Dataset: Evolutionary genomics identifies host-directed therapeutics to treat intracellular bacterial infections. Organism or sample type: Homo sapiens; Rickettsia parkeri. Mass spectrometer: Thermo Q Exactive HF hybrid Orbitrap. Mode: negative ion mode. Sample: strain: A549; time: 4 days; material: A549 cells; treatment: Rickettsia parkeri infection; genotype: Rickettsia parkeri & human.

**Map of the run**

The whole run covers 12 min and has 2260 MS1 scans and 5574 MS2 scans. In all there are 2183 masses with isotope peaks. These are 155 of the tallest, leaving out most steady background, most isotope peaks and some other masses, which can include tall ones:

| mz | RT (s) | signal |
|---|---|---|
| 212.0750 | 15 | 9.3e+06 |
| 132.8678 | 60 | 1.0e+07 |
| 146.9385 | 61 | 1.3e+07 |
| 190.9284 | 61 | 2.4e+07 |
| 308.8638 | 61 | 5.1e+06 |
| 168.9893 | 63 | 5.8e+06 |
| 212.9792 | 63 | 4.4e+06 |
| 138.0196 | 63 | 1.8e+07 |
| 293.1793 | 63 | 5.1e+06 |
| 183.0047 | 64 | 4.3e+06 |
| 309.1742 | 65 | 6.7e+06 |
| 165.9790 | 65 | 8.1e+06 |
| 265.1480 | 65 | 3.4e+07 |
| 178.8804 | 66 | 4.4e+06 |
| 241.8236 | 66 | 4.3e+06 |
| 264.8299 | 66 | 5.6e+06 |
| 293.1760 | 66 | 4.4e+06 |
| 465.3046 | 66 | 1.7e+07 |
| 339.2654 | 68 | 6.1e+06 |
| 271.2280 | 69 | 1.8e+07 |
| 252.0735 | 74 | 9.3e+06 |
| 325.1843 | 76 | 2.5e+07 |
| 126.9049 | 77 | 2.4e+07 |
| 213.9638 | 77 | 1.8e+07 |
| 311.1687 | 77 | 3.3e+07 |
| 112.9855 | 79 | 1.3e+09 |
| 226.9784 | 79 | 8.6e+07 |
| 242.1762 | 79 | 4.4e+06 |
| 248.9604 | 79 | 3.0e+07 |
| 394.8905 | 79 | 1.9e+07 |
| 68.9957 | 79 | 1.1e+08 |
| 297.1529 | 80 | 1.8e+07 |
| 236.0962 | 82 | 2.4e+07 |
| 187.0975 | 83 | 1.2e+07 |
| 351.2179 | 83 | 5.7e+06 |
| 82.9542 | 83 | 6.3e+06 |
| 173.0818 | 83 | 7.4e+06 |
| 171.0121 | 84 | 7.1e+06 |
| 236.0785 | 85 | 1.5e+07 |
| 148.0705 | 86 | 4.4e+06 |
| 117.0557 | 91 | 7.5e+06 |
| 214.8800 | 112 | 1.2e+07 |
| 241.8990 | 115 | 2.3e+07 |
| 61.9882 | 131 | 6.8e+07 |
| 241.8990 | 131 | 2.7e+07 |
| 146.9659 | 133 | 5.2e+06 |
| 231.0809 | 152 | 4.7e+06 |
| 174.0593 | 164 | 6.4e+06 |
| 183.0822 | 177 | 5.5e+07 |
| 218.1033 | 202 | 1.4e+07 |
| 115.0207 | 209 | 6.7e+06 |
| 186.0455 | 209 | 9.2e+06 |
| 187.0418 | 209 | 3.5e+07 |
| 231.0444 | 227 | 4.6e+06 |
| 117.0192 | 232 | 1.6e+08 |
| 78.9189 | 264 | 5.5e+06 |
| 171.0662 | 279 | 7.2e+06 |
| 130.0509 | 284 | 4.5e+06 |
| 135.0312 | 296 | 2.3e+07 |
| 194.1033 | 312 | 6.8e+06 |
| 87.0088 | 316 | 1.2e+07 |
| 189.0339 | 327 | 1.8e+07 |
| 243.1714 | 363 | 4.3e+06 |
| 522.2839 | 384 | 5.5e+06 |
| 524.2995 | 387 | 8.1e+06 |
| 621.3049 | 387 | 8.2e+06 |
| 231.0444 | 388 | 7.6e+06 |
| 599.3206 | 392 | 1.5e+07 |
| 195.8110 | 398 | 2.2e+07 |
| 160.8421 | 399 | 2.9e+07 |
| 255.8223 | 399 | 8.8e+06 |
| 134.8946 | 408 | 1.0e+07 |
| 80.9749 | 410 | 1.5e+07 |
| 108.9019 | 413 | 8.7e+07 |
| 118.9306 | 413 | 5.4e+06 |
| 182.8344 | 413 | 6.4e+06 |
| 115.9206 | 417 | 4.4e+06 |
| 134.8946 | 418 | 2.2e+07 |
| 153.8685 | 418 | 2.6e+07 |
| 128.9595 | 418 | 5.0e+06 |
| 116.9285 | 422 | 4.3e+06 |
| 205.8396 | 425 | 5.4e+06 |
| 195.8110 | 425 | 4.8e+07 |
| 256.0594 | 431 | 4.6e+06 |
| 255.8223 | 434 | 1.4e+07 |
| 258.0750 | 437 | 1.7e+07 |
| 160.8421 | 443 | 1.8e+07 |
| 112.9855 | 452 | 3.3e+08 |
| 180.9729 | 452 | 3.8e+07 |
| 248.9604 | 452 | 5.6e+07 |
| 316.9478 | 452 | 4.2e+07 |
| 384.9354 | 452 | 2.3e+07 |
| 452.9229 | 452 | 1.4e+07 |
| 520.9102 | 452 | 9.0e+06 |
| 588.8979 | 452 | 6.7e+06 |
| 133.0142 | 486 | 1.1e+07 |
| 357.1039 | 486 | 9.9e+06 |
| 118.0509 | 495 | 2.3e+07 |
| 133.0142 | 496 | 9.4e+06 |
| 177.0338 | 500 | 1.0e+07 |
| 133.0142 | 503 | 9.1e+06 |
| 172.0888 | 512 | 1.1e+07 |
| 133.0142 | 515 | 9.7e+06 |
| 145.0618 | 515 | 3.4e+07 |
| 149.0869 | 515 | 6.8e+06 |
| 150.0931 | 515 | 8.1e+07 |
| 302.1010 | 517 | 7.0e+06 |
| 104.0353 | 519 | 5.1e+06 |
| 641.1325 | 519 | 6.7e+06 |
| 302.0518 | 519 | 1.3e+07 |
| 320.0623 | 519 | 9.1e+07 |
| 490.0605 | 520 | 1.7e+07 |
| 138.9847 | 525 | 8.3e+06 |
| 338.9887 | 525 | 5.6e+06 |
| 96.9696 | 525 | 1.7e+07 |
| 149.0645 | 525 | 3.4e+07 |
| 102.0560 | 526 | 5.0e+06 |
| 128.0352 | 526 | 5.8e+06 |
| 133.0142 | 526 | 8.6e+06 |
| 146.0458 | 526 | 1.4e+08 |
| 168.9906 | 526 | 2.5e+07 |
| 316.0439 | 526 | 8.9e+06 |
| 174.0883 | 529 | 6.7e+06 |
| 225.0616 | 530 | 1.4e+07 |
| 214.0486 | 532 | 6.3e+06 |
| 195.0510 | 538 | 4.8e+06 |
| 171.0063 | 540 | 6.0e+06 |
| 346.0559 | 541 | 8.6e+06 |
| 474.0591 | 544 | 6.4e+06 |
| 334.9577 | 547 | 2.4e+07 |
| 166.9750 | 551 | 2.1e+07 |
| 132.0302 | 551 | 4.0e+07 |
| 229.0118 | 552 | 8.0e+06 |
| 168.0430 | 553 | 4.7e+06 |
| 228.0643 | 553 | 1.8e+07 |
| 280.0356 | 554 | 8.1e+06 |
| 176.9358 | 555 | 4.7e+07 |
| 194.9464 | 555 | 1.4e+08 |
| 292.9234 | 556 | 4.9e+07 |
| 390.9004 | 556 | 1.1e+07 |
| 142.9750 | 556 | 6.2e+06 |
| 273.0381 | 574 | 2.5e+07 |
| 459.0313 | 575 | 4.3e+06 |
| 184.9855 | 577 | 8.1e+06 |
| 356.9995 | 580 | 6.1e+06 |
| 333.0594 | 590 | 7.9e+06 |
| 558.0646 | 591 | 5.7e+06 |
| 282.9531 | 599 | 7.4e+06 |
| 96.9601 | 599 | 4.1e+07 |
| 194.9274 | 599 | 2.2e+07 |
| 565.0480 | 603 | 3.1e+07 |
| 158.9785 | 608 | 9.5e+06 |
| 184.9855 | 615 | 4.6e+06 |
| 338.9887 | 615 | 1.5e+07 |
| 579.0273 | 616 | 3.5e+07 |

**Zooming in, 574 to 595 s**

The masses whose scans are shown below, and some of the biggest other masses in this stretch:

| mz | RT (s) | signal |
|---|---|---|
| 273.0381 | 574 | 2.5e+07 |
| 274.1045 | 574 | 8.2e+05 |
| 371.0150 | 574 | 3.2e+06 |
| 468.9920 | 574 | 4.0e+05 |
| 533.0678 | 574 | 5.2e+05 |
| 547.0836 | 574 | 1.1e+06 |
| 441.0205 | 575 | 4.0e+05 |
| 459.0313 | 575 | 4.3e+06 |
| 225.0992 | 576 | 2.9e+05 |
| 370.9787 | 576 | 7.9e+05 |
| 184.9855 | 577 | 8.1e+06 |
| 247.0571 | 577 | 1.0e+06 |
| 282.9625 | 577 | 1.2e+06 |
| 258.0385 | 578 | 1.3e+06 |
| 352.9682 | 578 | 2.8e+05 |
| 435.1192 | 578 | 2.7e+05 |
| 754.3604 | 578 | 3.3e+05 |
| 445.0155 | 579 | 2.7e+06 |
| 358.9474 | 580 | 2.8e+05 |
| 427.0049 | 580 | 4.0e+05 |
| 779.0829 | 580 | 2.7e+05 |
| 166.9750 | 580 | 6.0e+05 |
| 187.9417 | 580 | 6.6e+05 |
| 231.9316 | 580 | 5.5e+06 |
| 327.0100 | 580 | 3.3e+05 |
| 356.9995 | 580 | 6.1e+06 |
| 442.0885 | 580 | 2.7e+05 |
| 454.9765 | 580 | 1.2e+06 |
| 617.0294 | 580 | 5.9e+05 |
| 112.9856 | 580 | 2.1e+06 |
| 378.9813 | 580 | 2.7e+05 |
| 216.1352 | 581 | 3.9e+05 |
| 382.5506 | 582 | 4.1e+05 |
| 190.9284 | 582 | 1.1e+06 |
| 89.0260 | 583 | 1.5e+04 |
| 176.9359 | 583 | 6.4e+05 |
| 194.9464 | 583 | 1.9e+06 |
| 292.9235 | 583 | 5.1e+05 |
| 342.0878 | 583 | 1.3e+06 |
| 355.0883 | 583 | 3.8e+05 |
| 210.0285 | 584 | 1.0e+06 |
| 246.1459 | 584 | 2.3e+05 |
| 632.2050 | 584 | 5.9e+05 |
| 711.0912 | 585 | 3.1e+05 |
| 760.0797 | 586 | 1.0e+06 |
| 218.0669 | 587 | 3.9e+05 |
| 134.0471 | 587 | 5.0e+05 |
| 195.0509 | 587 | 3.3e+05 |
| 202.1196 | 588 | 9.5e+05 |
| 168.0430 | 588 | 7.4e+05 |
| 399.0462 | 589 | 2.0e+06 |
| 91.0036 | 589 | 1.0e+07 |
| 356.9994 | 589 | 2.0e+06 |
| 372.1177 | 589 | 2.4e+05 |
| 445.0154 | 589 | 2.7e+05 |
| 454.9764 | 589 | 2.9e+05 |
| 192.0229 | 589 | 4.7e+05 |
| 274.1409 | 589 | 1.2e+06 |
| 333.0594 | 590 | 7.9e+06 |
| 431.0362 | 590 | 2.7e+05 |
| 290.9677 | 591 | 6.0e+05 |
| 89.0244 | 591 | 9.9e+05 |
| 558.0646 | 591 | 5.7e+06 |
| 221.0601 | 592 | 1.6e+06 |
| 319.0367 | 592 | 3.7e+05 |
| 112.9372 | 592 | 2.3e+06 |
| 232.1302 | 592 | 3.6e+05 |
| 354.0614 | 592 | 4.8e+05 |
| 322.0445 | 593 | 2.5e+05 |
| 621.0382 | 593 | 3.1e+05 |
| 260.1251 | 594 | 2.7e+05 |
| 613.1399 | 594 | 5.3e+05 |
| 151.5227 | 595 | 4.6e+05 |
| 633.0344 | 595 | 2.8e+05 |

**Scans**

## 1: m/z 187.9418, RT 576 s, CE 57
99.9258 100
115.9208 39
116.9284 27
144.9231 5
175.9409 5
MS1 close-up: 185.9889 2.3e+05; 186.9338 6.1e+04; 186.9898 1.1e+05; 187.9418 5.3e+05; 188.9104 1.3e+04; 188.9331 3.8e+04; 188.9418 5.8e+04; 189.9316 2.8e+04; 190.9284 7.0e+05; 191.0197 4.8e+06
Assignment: Likely inorganic or metal-containing ion.

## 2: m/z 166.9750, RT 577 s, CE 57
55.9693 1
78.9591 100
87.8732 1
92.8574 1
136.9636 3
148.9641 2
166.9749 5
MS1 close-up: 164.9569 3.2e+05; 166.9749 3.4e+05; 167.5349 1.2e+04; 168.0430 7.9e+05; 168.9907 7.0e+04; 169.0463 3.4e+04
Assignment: Likely inorganic or metal-containing ion.

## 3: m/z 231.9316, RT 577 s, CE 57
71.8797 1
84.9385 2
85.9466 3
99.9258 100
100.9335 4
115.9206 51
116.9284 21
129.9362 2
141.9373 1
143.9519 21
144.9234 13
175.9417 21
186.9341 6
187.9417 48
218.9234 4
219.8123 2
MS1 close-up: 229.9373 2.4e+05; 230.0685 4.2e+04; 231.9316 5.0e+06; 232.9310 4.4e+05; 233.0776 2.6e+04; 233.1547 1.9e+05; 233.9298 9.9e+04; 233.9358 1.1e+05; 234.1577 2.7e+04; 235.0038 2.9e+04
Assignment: Likely inorganic or metal-containing ion.

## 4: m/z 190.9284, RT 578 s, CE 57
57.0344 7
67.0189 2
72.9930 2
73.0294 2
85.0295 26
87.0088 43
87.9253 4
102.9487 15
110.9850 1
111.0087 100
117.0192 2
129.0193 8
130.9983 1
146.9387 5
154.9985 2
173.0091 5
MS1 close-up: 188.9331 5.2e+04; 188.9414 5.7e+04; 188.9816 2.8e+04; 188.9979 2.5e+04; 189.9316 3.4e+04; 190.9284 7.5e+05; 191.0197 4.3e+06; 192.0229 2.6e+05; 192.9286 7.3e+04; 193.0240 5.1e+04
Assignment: Likely inorganic or metal-containing ion. The spectrum may be mixed.

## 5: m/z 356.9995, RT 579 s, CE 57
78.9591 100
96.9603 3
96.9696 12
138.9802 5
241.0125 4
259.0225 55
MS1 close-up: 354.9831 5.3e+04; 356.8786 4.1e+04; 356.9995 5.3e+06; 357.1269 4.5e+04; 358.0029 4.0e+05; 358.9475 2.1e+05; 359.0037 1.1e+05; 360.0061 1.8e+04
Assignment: C6H15O13P2-; most likely C6H16O13P2 as [M-H]-. No structure assigned.
Peaks: m/z 78.9591 O3P-; m/z 96.9696 H2O4P-; m/z 138.9802 C2H4O5P-; m/z 259.0225 C6H12O9P-
Ranked candidates for C6H16O13P2 [M-H]-: O=P(O)(O)OCC(O)C(O)C(O)C(O)C(O)OP(=O)(O)O (in silico) (14%); O=P(O)(O)OCC(O)C(O)C(O)C(O)(O)COP(=O)(O)O (in silico) (3%); something else (83%)

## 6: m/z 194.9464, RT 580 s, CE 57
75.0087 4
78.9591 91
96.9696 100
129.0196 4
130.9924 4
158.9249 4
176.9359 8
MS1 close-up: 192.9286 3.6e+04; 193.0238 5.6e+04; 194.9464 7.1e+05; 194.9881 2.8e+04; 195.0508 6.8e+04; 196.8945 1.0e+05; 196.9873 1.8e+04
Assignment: Likely inorganic or metal-containing ion.

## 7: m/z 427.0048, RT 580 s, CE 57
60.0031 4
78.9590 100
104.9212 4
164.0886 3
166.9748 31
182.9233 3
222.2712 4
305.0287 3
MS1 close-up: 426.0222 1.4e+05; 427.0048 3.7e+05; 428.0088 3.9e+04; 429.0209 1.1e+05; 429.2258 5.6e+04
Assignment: Likely inorganic or metal-containing ion.

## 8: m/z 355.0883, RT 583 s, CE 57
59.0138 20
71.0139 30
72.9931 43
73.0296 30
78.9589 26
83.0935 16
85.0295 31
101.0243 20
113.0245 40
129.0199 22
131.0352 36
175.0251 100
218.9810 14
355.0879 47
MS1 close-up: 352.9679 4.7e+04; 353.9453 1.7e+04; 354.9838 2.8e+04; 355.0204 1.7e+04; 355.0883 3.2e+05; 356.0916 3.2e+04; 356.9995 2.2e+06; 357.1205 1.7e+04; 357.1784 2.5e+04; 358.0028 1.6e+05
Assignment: C12H19O12-; most likely C12H20O12 as [M-H]-. No structure assigned.
Peaks: m/z 59.0138 C2H3O2-; m/z 71.0139 C3H3O2-; m/z 72.9931 C2HO3-; m/z 73.0296 C3H5O2-; m/z 85.0295 C4H5O2-; m/z 101.0243 C4H5O3-; m/z 113.0245 C5H5O3-; m/z 129.0199 C5H5O4-; m/z 131.0352 C5H7O4-; m/z 175.0251 C6H7O6-; m/z 355.0879 C12H19O12- (precursor)

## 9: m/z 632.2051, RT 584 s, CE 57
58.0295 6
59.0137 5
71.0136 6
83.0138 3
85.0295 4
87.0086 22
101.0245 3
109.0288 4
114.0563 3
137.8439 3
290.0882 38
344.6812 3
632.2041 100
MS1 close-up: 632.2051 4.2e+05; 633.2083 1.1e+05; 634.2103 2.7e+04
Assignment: Ion formula C23H38NO19-; adduct and structure open. Likely class: Organooxygen compounds.
Peaks: m/z 58.0295 C2H4NO-; m/z 59.0137 C2H3O2-; m/z 71.0136 C3H3O2-; m/z 83.0138 C4H3O2-; m/z 85.0295 C4H5O2-; m/z 87.0086 C3H3O3-; m/z 101.0245 C4H5O3-; m/z 109.0288 C6H5O2-; m/z 114.0563 C5H8NO2-; m/z 290.0882 C11H16NO8-; m/z 632.2041 C23H38NO19- (precursor)

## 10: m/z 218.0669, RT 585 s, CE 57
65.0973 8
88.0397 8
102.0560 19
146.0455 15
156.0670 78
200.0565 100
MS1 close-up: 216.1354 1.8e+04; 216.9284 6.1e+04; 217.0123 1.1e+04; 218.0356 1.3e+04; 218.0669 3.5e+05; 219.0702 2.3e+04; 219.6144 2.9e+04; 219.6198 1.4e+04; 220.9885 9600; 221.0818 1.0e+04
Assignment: Ion formula C8H12NO6-; adduct and structure open.
Peaks: m/z 88.0397 C3H6NO2-; m/z 102.0560 C4H8NO2-; m/z 146.0455 C5H8NO4-; m/z 156.0670 C7H10NO3-; m/z 200.0565 C8H10NO5-
Ranked candidates for C8H13NO6 [M-H]-: 2-(2-carboxyethylamino)pentanedioic acid, O=C(O)CCNC(CCC(=O)O)C(=O)O (16%); 2-(1-carboxyethylamino)pentanedioic acid, CC(NC(CCC(=O)O)C(=O)O)C(=O)O (7%); O=C(O)CCCC(NCC(=O)O)C(=O)O (in silico) (4%); something else (73%)

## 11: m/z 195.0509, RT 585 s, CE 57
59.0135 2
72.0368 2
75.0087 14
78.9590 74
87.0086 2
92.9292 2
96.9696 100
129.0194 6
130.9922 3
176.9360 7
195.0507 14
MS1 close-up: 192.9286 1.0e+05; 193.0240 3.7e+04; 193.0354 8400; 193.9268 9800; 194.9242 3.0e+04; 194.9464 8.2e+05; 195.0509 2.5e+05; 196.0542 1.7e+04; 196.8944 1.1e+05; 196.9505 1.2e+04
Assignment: Ion formula probably C6H11O7-. This spectrum alone may not be enough to confirm it. Some main peaks are unassigned, so the spectrum may be mixed. The spectrum may be mixed.

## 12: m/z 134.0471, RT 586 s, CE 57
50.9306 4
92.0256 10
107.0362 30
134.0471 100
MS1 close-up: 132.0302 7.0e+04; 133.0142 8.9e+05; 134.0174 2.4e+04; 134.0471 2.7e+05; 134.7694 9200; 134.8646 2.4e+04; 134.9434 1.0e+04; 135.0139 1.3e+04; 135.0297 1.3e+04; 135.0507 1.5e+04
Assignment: Tentatively Adenine, Nc1nc[nH]c2ncnc1-2 (C5H5N5, [M-H]-).
Peaks: m/z 92.0256 C4H2N3-; m/z 107.0362 C4H3N4-; m/z 134.0471 C5H4N5- (precursor)
Ranked candidates for C5H5N5 [M-H]-: Adenine, Nc1nc[nH]c2ncnc1-2 (58%); 1H-Pyrazolo[3,4-d]pyrimidin-4-amine, Nc1ncnc2[nH]ncc12 (13%); something else (29%)

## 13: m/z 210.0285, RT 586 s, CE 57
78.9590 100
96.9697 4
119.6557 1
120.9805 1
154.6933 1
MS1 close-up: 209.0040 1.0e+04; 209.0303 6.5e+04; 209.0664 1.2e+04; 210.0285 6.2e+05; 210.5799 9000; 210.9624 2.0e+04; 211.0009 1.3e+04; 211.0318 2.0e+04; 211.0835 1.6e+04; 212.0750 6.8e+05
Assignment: Likely Phosphocreatine, CN(CC(=O)O)C(=N)NP(=O)(O)O (C4H10N3O5P, [M-H]-). Likely class: Carboxylic acids and derivatives.
Peaks: m/z 78.9590 O3P- metaphosphate
Ranked candidates for C4H10N3O5P [M-H]-: Phosphocreatine, CN(CC(=O)O)C(=N)NP(=O)(O)O (75%); something else (25%)

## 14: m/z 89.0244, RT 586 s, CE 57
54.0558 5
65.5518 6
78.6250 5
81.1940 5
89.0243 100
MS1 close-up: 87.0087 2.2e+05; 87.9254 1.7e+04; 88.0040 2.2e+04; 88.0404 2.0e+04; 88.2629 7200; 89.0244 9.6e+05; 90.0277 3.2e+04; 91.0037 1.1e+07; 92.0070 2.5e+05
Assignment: Ion formula C3H5O3-; adduct and structure open. This scan alone may not settle the call.

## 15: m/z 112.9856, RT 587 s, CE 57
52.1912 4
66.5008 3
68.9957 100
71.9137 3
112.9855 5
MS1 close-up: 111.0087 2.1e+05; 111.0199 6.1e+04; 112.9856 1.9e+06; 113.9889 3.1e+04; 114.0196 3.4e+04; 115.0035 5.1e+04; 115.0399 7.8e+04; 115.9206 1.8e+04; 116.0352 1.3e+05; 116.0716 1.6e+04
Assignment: Likely Trifluoroacetic acid, O=C(O)C(F)(F)F (C2HF3O2, [M-H]-). Likely class: Carboxylic acids and derivatives. This scan alone may not settle the call.
Peaks: m/z 68.9957 CF3-; m/z 112.9855 C2F3O2- (precursor)
Ranked candidates for C2HF3O2 [M-H]-: Trifluoroacetic acid, O=C(O)C(F)(F)F (77%); something else (23%)

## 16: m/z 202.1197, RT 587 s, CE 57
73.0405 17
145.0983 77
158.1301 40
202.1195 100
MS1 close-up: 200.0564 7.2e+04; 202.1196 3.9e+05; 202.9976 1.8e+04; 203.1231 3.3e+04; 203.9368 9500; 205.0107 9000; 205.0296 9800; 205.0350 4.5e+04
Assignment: Likely GK dipeptide, NCCCCC(NC(=O)CN)C(=O)O or a close isomer (C8H17N3O3, [M-H]-). Likely class: Carboxylic acids and derivatives.
Peaks: m/z 73.0405 C2H5N2O-; m/z 145.0983 C6H13N2O2-; m/z 158.1301 C7H16N3O-; m/z 202.1195 C8H16N3O3- (precursor)

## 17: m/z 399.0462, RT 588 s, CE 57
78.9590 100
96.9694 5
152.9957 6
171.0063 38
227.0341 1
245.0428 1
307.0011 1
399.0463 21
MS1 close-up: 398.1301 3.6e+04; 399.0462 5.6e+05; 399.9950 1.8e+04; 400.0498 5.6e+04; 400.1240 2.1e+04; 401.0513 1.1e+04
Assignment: Tentatively bis(glycerophospho)glycerol, O=P(O)(OCC(O)CO)OCC(O)COP(=O)(O)OCC(O)CO (C9H22O13P2, [M-H]-).
Peaks: m/z 78.9590 O3P-; m/z 96.9694 H2O4P-; m/z 152.9957 C3H6O5P-; m/z 171.0063 C3H8O6P-; m/z 399.0463 C9H21O13P2- (precursor)
Ranked candidates for C9H22O13P2 [M-H]-: bis(glycerophospho)glycerol, O=P(O)(OCC(O)CO)OCC(O)COP(=O)(O)OCC(O)CO (68%); O=P(O)(OCC(O)CO)OP(=O)(OCC(O)CO)OCC(O)CO (6%); something else (26%)

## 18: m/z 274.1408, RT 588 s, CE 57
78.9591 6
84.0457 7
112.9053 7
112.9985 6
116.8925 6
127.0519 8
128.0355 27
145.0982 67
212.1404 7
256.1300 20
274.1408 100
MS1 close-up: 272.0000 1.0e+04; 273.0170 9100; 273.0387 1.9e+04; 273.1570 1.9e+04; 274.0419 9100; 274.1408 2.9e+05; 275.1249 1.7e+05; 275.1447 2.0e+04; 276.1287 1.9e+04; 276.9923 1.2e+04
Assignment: Ion formula C11H20N3O5-; adduct and structure open.
Peaks: m/z 84.0457 C4H6NO-; m/z 112.9985 C3HN2O3-; m/z 127.0519 C5H7N2O2-; m/z 128.0355 C5H6NO3-; m/z 145.0982 C6H13N2O2-; m/z 212.1404 C10H18N3O2-; m/z 256.1300 C11H18N3O4-; m/z 274.1408 C11H20N3O5- (precursor)

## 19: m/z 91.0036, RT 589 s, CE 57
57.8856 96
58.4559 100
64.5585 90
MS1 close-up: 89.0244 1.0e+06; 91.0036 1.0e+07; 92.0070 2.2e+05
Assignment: Ion formula probably C2H3O4-. This scan alone may not settle the call. Some main peaks are unassigned, so the spectrum may be mixed.

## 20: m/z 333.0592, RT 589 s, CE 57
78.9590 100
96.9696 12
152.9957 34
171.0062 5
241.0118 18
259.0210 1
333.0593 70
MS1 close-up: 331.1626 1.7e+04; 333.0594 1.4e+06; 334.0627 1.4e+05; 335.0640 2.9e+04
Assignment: Ion formula C9H18O11P-; adduct and structure open.
Peaks: m/z 78.9590 O3P-; m/z 96.9696 H2O4P-; m/z 152.9957 C3H6O5P-; m/z 171.0062 C3H8O6P-; m/z 241.0118 C6H10O8P-; m/z 333.0593 C9H18O11P- (precursor)

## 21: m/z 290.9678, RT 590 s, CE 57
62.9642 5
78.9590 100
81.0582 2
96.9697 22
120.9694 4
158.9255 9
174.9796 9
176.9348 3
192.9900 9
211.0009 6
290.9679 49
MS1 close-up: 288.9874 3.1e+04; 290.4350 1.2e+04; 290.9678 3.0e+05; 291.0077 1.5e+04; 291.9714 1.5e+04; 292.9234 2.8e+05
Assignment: C5H9O10P2-; most likely C5H10O10P2 as [M-H]-. No structure assigned.
Peaks: m/z 78.9590 O3P-; m/z 96.9697 H2O4P-; m/z 120.9694 C2H2O4P-; m/z 192.9900 C5H6O6P-; m/z 211.0009 C5H8O7P-; m/z 290.9679 C5H9O10P2- (precursor)
Ranked candidates for C5H10O10P2 [M-H]-: 5-phospho-ribose cyclic-1,2-phosphate, O=P(O)(O)OCC1OC2OP(=O)(O)OC2C1O (17%); O=C1COP(=O)(O)OP(=O)(O)OCC(O)C1O (5%); something else (78%)

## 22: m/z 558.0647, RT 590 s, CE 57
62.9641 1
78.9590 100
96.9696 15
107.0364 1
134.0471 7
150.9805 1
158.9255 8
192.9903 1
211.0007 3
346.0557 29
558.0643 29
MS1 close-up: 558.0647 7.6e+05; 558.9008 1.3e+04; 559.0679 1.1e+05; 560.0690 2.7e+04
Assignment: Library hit: Adenosine 5'-diphosphoribose; C15H23N5O14P2; [M-H]-; c12ncn(C3OC(COP(=O)(O)OP(=O)(O)OCC4OC(O)C(O)C4O)C(O)C3O)c1ncnc2N. Ambiguous: Nc1ncnc2c1ncn2C1OC(COP(=O)(O)OP(=O)(O)OCC(O)C(O)C(O)C=O)C(O)C1O fits too.
Peaks: m/z 78.9590 O3P-; m/z 96.9696 H2O4P-; m/z 134.0471 C5H4N5-; m/z 192.9903 C5H6O6P-; m/z 211.0007 C5H8O7P-; m/z 346.0557 C10H13N5O7P-; m/z 558.0643 C15H22N5O14P2- (precursor)

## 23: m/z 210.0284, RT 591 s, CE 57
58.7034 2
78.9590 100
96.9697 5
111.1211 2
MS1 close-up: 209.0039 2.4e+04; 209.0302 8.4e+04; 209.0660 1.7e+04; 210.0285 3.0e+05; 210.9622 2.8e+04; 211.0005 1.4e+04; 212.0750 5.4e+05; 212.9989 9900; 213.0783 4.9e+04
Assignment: C4H9N3O5P-; most likely C4H10N3O5P as [M-H]-. No structure assigned.
Peaks: m/z 78.9590 O3P-; m/z 96.9697 H2O4P-
Ranked candidates for C4H10N3O5P [M-H]-: Phosphocreatine, CN(CC(=O)O)C(=N)NP(=O)(O)O (44%); phosphono 2-[carbamimidoyl(methyl)amino]acetate, CN(CC(=O)OP(=O)(O)O)C(=N)N (10%); 3-[[amino-(phosphonoamino)methylidene]amino]propanoic acid, NC(=NCCC(=O)O)NP(=O)(O)O (7%); something else (39%)

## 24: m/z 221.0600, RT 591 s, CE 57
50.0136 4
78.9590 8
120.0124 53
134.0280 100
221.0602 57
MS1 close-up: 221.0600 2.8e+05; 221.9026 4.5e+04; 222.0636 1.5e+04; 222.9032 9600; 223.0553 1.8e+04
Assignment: Likely Cystathionine, NC(CCSCC(N)C(=O)O)C(=O)O or a close isomer (C7H14N2O4S, [M-H]-).
Peaks: m/z 120.0124 C3H6NO2S-; m/z 134.0280 C4H8NO2S-; m/z 221.0602 C7H13N2O4S- (precursor)
Ranked candidates for C7H14N2O4S [M-H]-: Cystathionine, NC(CCSCC(N)C(=O)O)C(=O)O (29%); something else (71%)

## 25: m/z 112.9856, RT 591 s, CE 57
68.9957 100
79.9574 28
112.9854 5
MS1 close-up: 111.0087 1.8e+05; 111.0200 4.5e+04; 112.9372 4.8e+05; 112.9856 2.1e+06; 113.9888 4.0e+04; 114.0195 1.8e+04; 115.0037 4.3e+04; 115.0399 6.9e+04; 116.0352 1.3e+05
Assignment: C2F3O2-; most likely C2HF3O2 as [M-H]-. No structure assigned. Likely class: Carboxylic acids and derivatives.
Peaks: m/z 68.9957 CF3-; m/z 112.9854 C2F3O2- (precursor)
Ranked candidates for C2HF3O2 [M-H]-: Trifluoroacetic acid, O=C(O)C(F)(F)F (47%); 2,2-difluoro-2-hydroxyacetyl fluoride, O=C(F)C(O)(F)F (5%); 3,3,4-trifluorodioxetane, FC1OOC1(F)F (4%); something else (44%)

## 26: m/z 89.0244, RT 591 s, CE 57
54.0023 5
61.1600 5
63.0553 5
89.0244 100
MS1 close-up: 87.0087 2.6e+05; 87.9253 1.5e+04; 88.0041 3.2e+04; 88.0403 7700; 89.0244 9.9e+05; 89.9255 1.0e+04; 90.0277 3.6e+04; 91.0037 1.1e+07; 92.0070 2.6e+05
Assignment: Ion formula C3H5O3-; adduct and structure open. This scan alone may not settle the call.

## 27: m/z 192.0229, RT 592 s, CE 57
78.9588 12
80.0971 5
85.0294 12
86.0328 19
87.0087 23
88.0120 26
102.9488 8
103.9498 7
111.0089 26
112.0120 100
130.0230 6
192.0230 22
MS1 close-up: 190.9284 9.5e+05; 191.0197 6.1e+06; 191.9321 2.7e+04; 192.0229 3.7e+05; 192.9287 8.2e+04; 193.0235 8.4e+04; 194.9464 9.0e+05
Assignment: Ion formula probably C6H7O7-. The selected precursor is its M+1 isotope peak.

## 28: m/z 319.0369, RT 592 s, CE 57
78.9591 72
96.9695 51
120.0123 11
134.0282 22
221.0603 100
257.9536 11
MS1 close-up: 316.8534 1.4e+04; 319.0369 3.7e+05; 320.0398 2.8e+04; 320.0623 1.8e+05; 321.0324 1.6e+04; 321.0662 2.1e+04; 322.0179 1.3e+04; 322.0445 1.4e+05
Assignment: Level 4: C7H17N2O8PS | [M-H]-.
Peaks: m/z 78.9591 O3P-; m/z 96.9695 H2O4P-; m/z 120.0123 C3H6NO2S-; m/z 134.0282 C4H8NO2S-; m/z 221.0603 C7H13N2O4S-

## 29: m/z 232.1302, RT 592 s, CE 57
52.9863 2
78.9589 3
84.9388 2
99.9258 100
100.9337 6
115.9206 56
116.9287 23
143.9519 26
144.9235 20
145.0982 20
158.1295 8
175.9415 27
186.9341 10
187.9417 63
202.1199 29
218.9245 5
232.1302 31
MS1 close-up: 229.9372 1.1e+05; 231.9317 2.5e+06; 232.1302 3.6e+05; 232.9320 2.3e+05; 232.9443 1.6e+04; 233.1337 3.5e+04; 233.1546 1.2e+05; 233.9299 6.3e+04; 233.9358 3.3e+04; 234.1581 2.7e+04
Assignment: Ion formula C9H18N3O4-; adduct and structure open. Some main peaks are unassigned, so the spectrum may be mixed. The spectrum may be mixed.

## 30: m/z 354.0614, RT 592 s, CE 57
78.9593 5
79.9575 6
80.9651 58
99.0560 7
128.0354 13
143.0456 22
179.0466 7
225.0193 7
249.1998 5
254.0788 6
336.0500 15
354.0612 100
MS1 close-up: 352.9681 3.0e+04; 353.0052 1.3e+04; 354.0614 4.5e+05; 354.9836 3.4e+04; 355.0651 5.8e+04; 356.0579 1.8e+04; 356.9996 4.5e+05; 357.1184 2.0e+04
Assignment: Tentatively Glutathionesulfonic acid, NC(CCC(=O)NC(CS(=O)(=O)O)C(=O)NCC(=O)O)C(=O)O or a related isomer (C10H17N3O9S, [M-H]-).
Peaks: m/z 80.9651 HO3S-; m/z 99.0560 C4H7N2O-; m/z 128.0354 C5H6NO3-; m/z 143.0456 C5H7N2O3-; m/z 179.0466 C8H7N2O3-; m/z 225.0193 C5H9N2O6S-; m/z 254.0788 C10H12N3O5-; m/z 336.0500 C10H14N3O8S-; m/z 354.0612 C10H16N3O9S- (precursor)

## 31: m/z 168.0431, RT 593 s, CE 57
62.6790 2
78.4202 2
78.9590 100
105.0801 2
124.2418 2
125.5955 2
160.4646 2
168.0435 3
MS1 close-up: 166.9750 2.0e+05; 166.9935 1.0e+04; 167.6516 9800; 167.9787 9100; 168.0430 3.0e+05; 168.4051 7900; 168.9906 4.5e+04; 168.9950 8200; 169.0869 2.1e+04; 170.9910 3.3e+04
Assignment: C4H11NO4P-; most likely C4H12NO4P as [M-H]-. No structure assigned. This scan alone may not settle the call.
Peaks: m/z 78.9590 O3P-; m/z 168.0435 C4H11NO4P- (precursor)
Ranked candidates for C4H12NO4P [M-H]-: Demanyl phosphate, CN(C)CCOP(=O)(O)O (28%); 2-(ethylamino)ethyl dihydrogen phosphate, CCNCCOP(=O)(O)O (8%); 2-aminoethyl ethyl hydrogen phosphate, CCOP(=O)(O)OCCN (in silico) (3%); something else (61%)

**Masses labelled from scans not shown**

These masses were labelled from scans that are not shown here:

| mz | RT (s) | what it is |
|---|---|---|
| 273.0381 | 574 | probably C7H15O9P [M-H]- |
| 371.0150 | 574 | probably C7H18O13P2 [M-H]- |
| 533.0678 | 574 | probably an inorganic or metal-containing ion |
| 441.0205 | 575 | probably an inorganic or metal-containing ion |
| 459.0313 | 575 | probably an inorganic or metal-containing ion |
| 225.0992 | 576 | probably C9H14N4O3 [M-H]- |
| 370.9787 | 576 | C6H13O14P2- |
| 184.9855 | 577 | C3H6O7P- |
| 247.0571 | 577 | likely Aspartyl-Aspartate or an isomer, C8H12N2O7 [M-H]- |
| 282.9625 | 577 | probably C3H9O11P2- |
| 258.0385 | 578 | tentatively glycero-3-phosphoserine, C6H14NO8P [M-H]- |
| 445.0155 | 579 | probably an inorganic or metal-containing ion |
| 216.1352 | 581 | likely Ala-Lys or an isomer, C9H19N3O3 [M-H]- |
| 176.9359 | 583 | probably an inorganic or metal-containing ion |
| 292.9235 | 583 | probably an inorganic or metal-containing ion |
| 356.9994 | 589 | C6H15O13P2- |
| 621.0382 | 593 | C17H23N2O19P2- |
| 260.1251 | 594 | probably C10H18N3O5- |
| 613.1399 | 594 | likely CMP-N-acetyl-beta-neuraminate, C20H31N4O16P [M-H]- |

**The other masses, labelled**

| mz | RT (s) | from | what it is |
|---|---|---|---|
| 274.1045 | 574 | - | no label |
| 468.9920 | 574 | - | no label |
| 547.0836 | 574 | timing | probably [2M-H]- of the molecule that gives 273.0381 (C7H15O9P) |
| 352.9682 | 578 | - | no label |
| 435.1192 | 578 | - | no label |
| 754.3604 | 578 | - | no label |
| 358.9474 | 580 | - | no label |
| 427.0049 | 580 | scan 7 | probably an inorganic or metal-containing ion |
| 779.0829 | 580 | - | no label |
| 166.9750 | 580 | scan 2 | probably an inorganic or metal-containing ion |
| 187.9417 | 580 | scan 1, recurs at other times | probably an inorganic or metal-containing ion (perhaps background, or a peak's tail) |
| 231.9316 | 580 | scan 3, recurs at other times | probably an inorganic or metal-containing ion (perhaps background, or a peak's tail) |
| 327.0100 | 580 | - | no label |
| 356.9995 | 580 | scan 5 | probably C6H16O13P2 [M-H]- |
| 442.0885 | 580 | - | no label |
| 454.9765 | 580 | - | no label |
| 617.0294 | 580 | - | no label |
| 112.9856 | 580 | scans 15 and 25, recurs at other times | likely Trifluoroacetic acid, C2HF3O2 [M-H]-, usually a lab contaminant (perhaps background, or a peak's tail) |
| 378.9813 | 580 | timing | probably [M+Na-2H]- of the molecule that gives 356.9995 (C6H16O13P2) |
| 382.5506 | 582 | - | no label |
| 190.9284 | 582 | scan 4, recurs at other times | probably an inorganic or metal-containing ion (perhaps background, or a peak's tail) |
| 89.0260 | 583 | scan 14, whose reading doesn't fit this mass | no label |
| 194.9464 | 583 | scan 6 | probably an inorganic or metal-containing ion |
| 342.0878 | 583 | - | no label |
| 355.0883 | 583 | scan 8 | probably C12H20O12 [M-H]- |
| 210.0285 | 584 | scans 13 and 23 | likely Phosphocreatine, C4H10N3O5P [M-H]- |
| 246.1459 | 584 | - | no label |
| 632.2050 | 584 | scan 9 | C23H38NO19- |
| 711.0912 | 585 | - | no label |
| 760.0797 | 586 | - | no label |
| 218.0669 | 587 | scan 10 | C8H12NO6- |
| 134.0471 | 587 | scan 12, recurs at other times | tentatively Adenine, C5H5N5 [M-H]- (perhaps background, or a peak's tail) |
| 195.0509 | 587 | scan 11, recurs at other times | tentatively C6H11O7- (the spectrum may be mixed) (perhaps background, or a peak's tail) |
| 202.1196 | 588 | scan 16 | likely GK dipeptide or an isomer, C8H17N3O3 [M-H]- |
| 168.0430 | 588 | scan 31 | probably C4H12NO4P [M-H]- |
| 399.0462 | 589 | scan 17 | tentatively bis(glycerophospho)glycerol, C9H22O13P2 [M-H]- |
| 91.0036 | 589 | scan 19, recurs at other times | tentatively C2H3O4- (the spectrum may be mixed) (perhaps background, or a peak's tail) |
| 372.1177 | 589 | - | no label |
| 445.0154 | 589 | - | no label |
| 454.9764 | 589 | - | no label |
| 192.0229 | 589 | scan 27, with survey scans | probably an isotope peak of 191.0197 |
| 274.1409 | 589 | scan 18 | C11H20N3O5- |
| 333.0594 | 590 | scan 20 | C9H18O11P- |
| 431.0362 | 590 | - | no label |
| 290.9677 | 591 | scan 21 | probably C5H10O10P2 [M-H]- |
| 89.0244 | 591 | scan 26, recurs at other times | probably C3H5O3- (perhaps background, or a peak's tail) |
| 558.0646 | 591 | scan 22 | putatively Adenosine 5'-diphosphoribose or an isomer, C15H23N5O14P2 [M-H]- |
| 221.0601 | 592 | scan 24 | likely Cystathionine or an isomer, C7H14N2O4S [M-H]- |
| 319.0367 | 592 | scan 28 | probably C7H17N2O8PS [M-H]- |
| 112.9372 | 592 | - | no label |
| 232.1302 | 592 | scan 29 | probably C9H18N3O4- (the spectrum may be mixed) |
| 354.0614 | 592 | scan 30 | tentatively Glutathionesulfonic acid or an isomer, C10H17N3O9S [M-H]- |
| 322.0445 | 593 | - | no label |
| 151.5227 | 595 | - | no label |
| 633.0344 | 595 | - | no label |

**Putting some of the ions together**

- At 574 s, 2 masses probably come from one molecule, C7H15O9P: 273.0381 [M-H]- and 547.0836 [2M-H]-.
- At 580 s, 2 masses probably come from one molecule, C6H16O13P2: 356.9995 [M-H]- and 378.9813 [M+Na-2H]-.